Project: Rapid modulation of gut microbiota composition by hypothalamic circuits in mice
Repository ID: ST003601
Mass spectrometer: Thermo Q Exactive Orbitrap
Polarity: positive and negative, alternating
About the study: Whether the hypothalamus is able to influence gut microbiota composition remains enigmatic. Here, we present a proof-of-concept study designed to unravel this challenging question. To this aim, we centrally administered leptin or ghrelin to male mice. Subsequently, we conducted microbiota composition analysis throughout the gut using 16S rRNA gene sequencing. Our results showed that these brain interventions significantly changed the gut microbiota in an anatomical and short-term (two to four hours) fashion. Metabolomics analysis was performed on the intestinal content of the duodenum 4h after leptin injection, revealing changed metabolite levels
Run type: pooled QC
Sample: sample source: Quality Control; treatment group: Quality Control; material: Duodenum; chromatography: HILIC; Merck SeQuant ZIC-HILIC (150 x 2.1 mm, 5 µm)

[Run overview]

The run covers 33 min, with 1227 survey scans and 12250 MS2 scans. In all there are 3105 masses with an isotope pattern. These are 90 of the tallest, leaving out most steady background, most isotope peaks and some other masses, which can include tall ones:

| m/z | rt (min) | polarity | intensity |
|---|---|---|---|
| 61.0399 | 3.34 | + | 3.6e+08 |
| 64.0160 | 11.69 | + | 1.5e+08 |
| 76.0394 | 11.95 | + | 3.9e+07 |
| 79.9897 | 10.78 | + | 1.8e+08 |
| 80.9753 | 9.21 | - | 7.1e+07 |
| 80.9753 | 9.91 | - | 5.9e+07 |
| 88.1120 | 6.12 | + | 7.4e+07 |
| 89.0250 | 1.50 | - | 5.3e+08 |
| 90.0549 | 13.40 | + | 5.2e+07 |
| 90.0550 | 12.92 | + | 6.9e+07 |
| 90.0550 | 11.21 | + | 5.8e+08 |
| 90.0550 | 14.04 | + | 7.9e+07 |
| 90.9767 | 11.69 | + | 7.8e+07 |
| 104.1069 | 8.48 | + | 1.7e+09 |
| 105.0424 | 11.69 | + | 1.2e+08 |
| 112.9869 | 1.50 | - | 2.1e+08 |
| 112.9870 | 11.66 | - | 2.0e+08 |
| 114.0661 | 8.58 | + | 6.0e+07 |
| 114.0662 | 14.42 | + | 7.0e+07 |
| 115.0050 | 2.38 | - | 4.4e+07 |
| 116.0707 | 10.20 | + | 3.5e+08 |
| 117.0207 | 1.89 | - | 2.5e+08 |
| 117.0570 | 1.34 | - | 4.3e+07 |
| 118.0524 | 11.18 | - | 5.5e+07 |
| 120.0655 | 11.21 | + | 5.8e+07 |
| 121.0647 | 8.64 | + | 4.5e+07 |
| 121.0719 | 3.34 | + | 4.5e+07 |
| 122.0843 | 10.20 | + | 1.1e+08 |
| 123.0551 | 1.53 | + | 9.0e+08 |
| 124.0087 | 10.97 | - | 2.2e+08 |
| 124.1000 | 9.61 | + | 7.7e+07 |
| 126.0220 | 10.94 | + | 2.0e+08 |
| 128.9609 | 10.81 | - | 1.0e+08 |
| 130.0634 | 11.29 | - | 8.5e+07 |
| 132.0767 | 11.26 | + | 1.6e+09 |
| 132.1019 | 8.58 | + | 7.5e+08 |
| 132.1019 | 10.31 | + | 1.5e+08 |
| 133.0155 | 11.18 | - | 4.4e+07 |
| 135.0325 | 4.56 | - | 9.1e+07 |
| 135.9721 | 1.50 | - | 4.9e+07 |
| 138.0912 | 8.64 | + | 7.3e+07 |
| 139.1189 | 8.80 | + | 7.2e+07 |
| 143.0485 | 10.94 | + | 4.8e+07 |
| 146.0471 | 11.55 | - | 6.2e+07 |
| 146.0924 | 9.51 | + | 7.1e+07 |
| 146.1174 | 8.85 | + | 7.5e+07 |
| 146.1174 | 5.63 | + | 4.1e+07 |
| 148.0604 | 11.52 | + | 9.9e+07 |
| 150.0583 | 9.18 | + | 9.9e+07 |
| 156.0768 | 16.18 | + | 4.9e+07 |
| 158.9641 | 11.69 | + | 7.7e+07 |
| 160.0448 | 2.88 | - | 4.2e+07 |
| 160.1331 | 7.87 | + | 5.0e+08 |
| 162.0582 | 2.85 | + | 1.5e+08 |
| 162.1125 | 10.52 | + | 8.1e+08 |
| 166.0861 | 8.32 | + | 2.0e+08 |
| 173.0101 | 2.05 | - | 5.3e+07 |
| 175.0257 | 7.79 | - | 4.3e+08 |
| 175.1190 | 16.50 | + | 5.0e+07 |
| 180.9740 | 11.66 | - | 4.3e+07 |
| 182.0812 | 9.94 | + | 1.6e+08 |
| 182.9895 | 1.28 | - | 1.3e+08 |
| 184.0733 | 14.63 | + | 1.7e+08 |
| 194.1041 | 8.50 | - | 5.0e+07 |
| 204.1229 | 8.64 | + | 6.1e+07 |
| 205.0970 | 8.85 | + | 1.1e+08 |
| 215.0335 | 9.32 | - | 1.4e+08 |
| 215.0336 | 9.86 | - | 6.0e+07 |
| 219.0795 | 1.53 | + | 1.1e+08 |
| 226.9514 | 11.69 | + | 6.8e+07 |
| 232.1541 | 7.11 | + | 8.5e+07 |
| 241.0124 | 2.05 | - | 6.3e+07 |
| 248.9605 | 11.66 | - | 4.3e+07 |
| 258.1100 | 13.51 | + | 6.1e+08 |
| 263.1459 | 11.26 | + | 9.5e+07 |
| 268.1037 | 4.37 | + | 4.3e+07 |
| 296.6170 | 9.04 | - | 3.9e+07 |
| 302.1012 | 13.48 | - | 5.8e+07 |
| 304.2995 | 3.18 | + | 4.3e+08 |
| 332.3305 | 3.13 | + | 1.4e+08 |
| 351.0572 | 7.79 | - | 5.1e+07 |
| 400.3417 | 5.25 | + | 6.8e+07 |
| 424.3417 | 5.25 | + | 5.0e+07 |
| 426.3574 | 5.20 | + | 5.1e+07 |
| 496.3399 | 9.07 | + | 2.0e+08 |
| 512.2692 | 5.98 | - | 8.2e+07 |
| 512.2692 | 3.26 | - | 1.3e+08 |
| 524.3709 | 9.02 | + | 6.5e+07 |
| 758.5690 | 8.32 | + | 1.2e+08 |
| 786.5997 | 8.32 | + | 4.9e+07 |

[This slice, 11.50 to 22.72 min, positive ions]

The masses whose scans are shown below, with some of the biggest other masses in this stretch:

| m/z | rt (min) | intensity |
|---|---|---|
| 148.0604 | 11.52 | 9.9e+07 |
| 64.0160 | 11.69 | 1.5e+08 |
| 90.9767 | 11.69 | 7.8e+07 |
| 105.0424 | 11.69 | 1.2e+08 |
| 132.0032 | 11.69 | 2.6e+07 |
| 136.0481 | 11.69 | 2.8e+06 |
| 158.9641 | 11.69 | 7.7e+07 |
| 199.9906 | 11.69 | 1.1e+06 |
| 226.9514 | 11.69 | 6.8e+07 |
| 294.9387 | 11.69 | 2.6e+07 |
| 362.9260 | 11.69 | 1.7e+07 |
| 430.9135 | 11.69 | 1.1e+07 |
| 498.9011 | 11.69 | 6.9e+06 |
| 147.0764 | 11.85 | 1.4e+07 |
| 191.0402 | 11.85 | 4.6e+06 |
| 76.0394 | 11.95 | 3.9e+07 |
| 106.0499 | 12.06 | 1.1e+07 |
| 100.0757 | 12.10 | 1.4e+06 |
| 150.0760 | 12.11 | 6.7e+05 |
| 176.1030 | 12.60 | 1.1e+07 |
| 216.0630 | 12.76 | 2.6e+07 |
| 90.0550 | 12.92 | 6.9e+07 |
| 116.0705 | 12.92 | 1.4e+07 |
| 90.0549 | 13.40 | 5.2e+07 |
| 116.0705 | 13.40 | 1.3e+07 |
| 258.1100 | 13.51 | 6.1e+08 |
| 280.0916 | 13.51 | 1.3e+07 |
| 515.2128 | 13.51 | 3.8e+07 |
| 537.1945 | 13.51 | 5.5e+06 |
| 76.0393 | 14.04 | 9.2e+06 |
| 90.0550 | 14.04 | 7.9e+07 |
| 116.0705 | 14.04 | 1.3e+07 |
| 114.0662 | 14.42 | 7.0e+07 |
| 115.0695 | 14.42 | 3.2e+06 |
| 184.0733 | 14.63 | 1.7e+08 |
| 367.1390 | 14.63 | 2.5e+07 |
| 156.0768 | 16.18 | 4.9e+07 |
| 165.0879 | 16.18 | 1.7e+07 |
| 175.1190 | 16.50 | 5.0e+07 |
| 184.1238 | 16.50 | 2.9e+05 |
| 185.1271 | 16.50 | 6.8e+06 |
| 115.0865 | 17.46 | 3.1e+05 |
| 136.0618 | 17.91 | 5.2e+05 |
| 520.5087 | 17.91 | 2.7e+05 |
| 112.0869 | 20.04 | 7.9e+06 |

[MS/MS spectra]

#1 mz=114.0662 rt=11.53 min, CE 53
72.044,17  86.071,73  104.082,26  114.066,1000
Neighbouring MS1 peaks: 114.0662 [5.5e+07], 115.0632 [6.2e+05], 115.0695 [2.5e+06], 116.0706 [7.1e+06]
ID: Likely Creatinine, CN1CC(=O)NC1=N (C4H7N3O, [M+H]+). Estimated probability 0.71.
Assigned peaks:
  114.066 C4H8N3O+ precursor
  86.071 C3H8N3+ (loss of CO)
  72.044 C3H6NO+ (loss of CH2N2)
Chance of each structure:
  Creatinine, CN1CC(=O)NC1=N as [M+H]+, p=71%
  Creatine, CN(CC(=O)O)C(=N)N as [M+H-H2O]+, p=5%
  something else, p=24%

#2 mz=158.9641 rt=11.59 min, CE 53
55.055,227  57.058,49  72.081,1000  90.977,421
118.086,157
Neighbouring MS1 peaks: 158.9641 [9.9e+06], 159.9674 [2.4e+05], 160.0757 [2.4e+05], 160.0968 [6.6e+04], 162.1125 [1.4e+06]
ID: Unassigned.

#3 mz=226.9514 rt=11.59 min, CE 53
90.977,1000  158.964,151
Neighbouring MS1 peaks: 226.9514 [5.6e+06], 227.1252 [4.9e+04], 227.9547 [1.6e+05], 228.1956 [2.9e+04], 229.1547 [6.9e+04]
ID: Likely salt cluster ion. Estimated probability 0.97.

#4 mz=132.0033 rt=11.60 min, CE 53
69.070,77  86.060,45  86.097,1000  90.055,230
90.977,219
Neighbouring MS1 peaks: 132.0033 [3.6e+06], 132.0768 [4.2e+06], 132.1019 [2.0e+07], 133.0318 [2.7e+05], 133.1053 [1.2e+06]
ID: No confident match or formula. The spectrum may be mixed.

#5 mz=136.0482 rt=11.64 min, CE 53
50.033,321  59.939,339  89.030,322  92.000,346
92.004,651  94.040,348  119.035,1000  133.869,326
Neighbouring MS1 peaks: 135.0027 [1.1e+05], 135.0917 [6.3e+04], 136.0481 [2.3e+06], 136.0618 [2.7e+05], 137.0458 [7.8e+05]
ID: Ion formula C4H7N3NaO+; adduct and structure open. This ion alone may not settle the call.

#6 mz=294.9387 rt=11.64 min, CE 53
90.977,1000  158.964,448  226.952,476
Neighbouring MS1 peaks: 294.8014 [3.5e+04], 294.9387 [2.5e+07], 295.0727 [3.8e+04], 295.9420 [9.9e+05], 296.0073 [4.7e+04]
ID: Likely salt cluster ion. Estimated probability 0.80.

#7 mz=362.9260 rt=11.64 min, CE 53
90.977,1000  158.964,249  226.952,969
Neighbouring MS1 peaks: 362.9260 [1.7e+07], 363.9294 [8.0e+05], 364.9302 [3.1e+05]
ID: Likely salt cluster ion. Estimated probability 0.80.

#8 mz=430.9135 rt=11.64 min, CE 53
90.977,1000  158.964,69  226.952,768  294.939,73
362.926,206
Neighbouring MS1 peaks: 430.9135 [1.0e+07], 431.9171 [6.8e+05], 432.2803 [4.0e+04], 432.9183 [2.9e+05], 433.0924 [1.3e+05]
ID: Likely salt cluster ion. Estimated probability 0.80.

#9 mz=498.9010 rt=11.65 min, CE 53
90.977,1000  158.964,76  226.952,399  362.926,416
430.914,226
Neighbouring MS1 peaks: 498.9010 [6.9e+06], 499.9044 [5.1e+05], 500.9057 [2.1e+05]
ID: Likely salt cluster ion. Estimated probability 0.80.

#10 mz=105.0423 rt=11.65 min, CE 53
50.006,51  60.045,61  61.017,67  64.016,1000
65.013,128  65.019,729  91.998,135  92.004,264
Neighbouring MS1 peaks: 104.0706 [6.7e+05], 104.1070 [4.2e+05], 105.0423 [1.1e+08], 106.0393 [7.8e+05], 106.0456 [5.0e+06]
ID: Ion formula C4H6N2Na+; adduct and structure open. This ion alone may not settle the call.

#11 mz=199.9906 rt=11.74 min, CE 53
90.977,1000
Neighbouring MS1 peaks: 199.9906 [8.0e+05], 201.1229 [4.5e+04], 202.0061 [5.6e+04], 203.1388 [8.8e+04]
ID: Likely salt cluster ion: C4H3NO2F3Na2+. Estimated probability 0.97.

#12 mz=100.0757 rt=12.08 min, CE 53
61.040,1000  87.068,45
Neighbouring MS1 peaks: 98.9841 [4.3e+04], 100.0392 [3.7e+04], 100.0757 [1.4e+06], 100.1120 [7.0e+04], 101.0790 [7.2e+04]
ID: Ion formula C5H10NO+; adduct and structure open. Some main peaks are unassigned, so the spectrum may be mixed.

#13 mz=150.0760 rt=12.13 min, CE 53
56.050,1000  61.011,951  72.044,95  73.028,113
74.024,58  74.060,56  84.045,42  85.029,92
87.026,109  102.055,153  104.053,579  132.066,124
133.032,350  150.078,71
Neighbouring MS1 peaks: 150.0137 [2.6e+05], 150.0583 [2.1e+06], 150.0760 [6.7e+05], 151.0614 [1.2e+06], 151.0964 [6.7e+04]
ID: Likely formula C5H11NO4 ([M+H]+, ion C5H12NO4+). Some main peaks are unassigned, so the spectrum may be mixed. The spectrum may be mixed.

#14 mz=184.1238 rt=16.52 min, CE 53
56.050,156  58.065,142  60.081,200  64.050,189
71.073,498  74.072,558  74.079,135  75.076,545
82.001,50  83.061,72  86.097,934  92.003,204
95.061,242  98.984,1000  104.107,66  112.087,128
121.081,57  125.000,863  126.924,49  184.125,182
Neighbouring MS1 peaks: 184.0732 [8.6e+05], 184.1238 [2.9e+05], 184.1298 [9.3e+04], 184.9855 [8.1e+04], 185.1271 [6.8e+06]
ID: Unassigned. The spectrum may be mixed.

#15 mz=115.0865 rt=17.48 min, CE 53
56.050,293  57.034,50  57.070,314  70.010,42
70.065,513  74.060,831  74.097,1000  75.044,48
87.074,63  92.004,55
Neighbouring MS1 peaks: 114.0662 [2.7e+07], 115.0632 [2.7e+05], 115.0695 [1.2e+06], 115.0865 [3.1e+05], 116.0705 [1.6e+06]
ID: Ion formula C5H11N2O+; adduct and structure open. Estimated probability 0.98. The spectrum may be mixed.
Assigned peaks:
  74.060 C3H8NO+ (loss of C2H3N)
  70.065 C4H8N+ (loss of CH3NO)
  57.070 C4H9+ (loss of CH2N2O)
  57.034 C3H5O+ (loss of C2H6N2)
  56.050 C3H6N+ (loss of C2H5NO)

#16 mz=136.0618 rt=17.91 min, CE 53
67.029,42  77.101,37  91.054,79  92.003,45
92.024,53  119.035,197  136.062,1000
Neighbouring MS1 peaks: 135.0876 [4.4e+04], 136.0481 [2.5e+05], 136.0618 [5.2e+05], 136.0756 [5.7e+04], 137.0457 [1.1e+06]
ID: Ion formula C5H6N5+; adduct and structure open. Estimated probability 1.00. Class: Imidazopyrimidines.
Assigned peaks:
  136.062 C5H6N5+ precursor
  119.035 C5H3N4+ (loss of NH3)
  92.024 C4H2N3+ (loss of CH4N2)
  67.029 C3H3N2+ (loss of C2H3N3)

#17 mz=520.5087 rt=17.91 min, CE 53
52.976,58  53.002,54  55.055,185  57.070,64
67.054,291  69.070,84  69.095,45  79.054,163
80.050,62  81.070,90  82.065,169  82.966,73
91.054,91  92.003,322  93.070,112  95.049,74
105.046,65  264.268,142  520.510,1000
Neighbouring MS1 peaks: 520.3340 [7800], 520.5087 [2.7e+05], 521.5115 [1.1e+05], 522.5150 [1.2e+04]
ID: ceramide; Cer 18:1;O2/16:0; C34H67NO3; [M+H-H2O]+.
Assigned peaks:
  520.510 C34H66NO2+ precursor
  95.049 C6H7O+
  93.070 C7H9+
  91.054 C7H7+
  82.065 C5H8N+
  81.070 C6H9+
  80.050 C5H6N+
  79.054 C6H7+
  69.070 C5H9+
  67.054 C5H7+
  57.070 C4H9+
  55.055 C4H7+
  53.002 C3HO+

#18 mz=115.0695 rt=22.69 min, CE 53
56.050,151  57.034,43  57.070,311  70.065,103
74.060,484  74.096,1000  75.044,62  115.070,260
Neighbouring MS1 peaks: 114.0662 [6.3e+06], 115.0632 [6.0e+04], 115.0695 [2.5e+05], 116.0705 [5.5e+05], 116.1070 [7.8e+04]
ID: Ion formula C4H8N3O+; adduct and structure open. The selected precursor is its M+1 isotope peak.

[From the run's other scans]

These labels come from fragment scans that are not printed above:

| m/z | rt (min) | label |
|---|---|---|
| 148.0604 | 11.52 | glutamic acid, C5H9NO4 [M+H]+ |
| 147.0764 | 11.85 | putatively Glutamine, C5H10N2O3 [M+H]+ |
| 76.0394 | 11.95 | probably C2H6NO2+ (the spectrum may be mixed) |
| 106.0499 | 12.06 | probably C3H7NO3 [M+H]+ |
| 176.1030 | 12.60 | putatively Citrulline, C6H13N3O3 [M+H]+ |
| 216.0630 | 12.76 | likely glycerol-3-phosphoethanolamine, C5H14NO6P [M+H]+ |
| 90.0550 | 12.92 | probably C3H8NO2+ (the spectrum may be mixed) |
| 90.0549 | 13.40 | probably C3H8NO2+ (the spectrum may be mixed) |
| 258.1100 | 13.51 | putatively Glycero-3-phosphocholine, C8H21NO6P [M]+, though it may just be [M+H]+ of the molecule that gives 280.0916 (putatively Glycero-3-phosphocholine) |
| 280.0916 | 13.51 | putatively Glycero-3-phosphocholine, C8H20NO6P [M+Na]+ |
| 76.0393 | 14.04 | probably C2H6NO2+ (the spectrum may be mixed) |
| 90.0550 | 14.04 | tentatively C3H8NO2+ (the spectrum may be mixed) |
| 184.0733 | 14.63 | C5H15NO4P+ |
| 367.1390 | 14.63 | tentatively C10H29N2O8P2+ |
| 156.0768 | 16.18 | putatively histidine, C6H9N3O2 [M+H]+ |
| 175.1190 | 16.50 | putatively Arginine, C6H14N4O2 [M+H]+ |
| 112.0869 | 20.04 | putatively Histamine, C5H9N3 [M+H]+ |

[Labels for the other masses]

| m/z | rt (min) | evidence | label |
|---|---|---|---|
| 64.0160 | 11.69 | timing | probably an in-source fragment of the molecule that gives 105.0424 (C4H6N2Na+) |
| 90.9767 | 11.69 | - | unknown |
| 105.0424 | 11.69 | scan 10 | probably C4H6N2Na+ |
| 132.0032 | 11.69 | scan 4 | unknown |
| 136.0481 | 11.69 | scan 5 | probably C4H7N3NaO+ |
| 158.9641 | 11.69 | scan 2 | unknown |
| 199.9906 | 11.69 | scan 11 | probably a salt cluster ion |
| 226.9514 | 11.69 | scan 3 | probably a salt cluster ion |
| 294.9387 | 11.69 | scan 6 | probably a salt cluster ion |
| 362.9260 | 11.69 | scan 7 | probably a salt cluster ion |
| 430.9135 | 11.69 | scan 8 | probably a salt cluster ion |
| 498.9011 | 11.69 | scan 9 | probably a salt cluster ion |
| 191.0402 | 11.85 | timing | probably [M+2Na-H]+ of the molecule that gives 147.0764 (putatively Glutamine) |
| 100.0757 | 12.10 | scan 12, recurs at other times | probably C5H10NO+ (the spectrum may be mixed) (perhaps background, or a peak's tail) |
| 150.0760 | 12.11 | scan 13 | probably C5H11NO4 [M+H]+ (the spectrum may be mixed) |
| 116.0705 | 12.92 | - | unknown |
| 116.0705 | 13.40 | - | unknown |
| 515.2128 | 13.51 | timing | probably [2M+H]+ of the molecule that gives 280.0916 (putatively Glycero-3-phosphocholine) |
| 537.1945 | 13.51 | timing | probably [2M+Na]+ of the molecule that gives 280.0916 (putatively Glycero-3-phosphocholine) |
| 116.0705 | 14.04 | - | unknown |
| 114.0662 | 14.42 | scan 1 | likely Creatinine, C4H7N3O [M+H]+ |
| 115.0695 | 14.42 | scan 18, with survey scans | probably an isotope peak of 114.0662 |
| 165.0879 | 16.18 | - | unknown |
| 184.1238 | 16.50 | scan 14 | unknown |
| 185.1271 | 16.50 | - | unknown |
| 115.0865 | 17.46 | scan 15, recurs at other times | C5H11N2O+ (the spectrum may be mixed) (perhaps background, or a peak's tail) |
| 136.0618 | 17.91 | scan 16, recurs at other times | C5H6N5+ (perhaps background, or a peak's tail) |
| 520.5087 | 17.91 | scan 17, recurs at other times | Cer 18:1;O2/16:0, C34H67NO3 [M+H-H2O]+ (perhaps background, or a peak's tail) |

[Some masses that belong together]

- At 11.85 min, 2 masses probably come from one molecule, putatively Glutamine (C5H10N2O3): 147.0764 [M+H]+ and 191.0402 [M+2Na-H]+.
- At 13.51 min, 3 masses probably come from one molecule, putatively Glycero-3-phosphocholine (C8H20NO6P): 280.0916 [M+Na]+, 515.2128 [2M+H]+ and 537.1945 [2M+Na]+.